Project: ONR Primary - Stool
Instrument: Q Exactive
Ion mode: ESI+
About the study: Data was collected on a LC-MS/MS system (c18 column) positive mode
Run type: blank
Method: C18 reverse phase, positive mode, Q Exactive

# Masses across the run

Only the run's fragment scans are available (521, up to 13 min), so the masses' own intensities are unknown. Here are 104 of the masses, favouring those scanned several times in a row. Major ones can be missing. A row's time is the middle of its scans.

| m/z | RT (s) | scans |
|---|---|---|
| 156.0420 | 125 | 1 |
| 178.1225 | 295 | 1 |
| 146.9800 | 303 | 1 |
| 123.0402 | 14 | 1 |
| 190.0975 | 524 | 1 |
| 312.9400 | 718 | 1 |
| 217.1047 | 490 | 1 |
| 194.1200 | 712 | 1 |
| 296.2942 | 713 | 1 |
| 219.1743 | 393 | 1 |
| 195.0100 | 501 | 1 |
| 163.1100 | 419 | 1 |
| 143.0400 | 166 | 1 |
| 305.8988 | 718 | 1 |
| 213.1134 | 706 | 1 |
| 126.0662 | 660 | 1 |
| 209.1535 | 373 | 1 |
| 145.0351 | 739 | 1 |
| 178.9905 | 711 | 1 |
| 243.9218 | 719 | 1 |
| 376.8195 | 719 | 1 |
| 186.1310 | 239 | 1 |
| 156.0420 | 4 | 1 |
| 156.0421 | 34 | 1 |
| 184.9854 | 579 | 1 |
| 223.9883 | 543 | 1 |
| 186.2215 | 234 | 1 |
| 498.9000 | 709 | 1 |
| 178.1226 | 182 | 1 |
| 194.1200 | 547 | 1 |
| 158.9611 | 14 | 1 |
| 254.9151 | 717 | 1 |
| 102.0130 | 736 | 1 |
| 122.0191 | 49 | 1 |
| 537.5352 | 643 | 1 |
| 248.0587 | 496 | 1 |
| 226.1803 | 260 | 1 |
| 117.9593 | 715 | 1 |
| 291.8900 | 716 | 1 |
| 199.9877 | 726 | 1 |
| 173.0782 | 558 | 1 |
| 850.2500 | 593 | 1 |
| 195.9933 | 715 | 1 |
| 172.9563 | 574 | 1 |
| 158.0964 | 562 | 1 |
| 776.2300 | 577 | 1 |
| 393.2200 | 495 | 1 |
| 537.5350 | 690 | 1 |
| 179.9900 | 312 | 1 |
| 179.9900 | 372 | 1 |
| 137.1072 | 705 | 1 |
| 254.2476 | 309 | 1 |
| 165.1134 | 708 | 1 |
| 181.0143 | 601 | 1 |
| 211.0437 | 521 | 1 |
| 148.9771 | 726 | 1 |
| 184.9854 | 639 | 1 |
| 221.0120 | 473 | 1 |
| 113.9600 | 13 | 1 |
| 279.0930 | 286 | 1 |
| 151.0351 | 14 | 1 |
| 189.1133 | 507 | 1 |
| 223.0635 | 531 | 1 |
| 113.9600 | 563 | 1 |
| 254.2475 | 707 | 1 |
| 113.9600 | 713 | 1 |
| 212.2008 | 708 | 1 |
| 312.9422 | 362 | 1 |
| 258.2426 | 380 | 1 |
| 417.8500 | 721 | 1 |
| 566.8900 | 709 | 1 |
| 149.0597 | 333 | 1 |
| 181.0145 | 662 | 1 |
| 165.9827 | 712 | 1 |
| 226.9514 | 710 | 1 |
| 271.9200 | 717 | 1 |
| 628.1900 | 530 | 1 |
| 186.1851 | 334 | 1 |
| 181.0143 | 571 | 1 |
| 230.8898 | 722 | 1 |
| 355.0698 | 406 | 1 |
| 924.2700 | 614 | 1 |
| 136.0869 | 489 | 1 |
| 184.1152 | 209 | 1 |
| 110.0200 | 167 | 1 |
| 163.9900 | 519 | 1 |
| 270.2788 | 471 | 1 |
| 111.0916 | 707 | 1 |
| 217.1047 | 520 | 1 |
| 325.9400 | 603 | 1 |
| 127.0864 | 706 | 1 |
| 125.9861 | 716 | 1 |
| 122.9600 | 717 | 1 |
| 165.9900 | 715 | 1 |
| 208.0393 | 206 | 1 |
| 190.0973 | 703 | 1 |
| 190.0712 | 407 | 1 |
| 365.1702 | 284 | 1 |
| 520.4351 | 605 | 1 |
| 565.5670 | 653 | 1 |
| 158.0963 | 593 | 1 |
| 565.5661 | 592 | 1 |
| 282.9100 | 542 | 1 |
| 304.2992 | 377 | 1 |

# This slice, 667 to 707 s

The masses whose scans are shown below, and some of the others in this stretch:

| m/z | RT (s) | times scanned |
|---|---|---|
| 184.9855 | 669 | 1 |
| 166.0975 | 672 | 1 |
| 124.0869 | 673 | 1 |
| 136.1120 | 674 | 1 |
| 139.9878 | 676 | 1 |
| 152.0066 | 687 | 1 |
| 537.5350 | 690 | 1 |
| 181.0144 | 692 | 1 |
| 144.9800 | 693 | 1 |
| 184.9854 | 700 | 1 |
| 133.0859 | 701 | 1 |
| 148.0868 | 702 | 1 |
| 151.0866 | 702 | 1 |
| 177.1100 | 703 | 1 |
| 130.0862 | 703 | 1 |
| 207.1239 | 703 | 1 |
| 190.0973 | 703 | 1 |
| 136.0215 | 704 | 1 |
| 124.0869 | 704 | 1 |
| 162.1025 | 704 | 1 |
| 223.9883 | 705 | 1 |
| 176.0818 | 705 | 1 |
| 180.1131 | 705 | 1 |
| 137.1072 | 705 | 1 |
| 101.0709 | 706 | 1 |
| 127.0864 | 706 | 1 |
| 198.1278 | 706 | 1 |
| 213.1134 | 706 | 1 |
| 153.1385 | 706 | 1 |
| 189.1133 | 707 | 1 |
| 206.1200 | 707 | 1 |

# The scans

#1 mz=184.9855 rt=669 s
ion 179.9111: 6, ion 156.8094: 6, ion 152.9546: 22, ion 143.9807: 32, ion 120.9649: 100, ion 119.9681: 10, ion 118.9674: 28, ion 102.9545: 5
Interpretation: Likely inorganic or metal-containing ion. (p = 0.80)

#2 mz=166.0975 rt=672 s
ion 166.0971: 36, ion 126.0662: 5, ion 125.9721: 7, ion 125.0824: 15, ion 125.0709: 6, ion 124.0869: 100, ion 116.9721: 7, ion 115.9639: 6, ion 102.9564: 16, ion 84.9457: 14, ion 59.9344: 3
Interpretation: Ion C8H12N3O+, likely [M+H]+ of C8H11N3O; structure open. (p = 0.87).
Possible structures for C8H11N3O [M+H]+ (probability):
- N-(4,6-dimethylpyrimidin-2-yl)acetamide, CC(=O)Nc1nc(C)cc(C)n1: 0.08
- N-(2,6-dimethylpyrimidin-4-yl)acetamide, CC(=O)Nc1cc(C)nc(C)n1 (in silico): 0.04
- 1-(4,6-dimethyl-1,3,5-triazin-2-yl)propan-2-one, CC(=O)Cc1nc(C)nc(C)n1: 0.04
- other: 0.84
Peaks:
- 166.0971 precursor
- 126.0662 C5H8N3O+ (loss of C3H4)
- 125.0709 C6H9N2O+ (loss of C2H3N)
- 124.0869 C6H10N3+ (loss of C2H2O)

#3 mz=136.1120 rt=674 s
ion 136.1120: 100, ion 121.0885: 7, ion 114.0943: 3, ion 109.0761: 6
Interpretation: The ion is C9H14N+.

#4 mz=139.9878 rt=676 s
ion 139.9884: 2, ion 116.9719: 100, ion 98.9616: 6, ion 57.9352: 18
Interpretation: Likely inorganic or metal-containing ion. (p = 0.80)

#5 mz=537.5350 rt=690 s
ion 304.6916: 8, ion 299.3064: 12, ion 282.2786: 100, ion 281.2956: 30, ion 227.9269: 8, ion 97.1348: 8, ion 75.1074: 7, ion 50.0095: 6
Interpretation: Likely N-[2-(hexadecanoylamino)ethyl]hexadecanamide, CCCCCCCCCCCCCCCC(=O)NCCNC(=O)CCCCCCCCCCCCCCC or a close isomer (C34H68N2O2, [M+H]+). (p = 0.71). Class: Fatty Acyls.
Peaks:
- 299.3064 C18H39N2O+
- 282.2786 C18H36NO+
- 281.2956 C18H37N2+

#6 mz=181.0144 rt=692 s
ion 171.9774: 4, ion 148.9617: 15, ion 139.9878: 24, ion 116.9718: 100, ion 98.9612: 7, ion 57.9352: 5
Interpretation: Likely inorganic or metal-containing ion. (p = 0.80)

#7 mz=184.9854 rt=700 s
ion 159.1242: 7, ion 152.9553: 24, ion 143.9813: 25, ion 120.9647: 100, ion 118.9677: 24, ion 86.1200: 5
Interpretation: Likely inorganic or metal-containing ion. (p = 0.80)

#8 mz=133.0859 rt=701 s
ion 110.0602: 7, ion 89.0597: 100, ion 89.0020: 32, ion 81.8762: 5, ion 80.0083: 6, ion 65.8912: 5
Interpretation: Not annotated.

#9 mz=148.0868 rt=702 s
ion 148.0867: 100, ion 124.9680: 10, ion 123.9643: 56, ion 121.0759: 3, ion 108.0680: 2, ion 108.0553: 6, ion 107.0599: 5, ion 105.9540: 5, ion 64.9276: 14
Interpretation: Best ion formula, uncertain: C8H10N3+. Possibly formed in the source.

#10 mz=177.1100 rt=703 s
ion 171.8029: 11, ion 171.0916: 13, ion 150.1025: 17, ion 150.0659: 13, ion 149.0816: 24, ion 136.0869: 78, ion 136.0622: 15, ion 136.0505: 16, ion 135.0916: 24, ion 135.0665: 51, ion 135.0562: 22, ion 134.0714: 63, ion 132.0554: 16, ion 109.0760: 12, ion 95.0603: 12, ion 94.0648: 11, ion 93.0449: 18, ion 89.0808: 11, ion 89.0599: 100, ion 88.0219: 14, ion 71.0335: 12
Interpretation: Possibly a dimer of the ion at 89.0599.

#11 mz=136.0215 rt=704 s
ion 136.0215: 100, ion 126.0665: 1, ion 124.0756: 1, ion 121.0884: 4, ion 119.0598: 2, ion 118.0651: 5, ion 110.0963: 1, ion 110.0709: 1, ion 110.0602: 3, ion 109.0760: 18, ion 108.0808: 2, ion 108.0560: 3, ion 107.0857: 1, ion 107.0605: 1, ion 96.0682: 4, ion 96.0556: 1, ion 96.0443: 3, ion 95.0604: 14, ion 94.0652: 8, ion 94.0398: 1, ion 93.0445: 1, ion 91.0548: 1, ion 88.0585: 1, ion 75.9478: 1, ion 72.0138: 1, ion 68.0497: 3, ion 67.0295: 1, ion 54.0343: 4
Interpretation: Best ion formula, uncertain: C7H6NS+. This spectrum alone may not be enough to confirm it.

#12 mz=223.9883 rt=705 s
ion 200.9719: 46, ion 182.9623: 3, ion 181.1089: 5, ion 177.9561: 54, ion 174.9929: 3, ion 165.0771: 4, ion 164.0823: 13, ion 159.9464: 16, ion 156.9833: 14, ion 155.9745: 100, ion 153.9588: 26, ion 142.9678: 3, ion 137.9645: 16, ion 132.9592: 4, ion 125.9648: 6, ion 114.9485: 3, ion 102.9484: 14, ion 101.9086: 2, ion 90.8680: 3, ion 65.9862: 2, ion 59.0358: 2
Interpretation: Likely inorganic or metal-containing ion. (p = 0.80)

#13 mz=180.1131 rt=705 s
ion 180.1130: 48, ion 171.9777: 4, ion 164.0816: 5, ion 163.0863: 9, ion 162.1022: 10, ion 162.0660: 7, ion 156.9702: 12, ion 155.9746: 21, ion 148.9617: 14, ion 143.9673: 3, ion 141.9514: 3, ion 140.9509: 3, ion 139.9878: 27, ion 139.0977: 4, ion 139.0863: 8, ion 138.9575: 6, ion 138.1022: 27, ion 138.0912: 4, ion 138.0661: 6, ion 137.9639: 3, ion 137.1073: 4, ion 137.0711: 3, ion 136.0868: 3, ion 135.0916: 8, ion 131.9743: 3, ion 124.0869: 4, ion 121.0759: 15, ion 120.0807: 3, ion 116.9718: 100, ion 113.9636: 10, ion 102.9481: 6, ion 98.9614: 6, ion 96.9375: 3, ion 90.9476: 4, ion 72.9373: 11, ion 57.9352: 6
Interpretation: Best ion formula, uncertain: C9H14N3O+. Much of the strong signal is not assigned to this ion.

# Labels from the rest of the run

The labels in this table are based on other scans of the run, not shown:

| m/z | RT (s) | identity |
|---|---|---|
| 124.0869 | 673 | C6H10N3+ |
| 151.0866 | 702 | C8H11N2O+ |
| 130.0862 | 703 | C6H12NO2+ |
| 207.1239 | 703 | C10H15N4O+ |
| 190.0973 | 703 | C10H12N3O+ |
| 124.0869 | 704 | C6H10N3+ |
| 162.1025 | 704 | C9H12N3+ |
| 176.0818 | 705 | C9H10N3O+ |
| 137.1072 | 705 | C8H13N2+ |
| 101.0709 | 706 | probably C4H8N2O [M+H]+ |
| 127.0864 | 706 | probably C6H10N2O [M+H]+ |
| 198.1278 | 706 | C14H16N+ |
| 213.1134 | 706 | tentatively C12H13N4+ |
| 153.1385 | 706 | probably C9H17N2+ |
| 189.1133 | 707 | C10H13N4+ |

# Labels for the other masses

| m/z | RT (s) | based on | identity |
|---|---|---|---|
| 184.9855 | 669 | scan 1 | probably an inorganic or metal-containing ion |
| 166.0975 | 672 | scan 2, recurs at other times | probably C8H11N3O [M+H]+ (perhaps background, or a peak's tail) |
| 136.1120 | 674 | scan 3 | probably C9H14N+ |
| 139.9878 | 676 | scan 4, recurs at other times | probably an inorganic or metal-containing ion (perhaps background, or a peak's tail) |
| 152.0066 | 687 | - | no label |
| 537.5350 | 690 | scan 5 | likely N-[2-(hexadecanoylamino)ethyl]hexadecanamide or an isomer, C34H68N2O2 [M+H]+, usually a lab contaminant |
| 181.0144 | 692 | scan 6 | probably an inorganic or metal-containing ion |
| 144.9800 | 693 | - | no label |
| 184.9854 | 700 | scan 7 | probably an inorganic or metal-containing ion |
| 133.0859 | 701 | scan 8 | no label |
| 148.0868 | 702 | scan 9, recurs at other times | tentatively C8H10N3+ (perhaps background, or a peak's tail) |
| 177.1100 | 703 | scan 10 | no label |
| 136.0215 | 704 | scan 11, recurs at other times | tentatively C7H6NS+ (perhaps background, or a peak's tail) |
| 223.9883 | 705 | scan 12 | probably an inorganic or metal-containing ion |
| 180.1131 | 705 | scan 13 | tentatively C9H14N3O+ (the spectrum may be mixed) |
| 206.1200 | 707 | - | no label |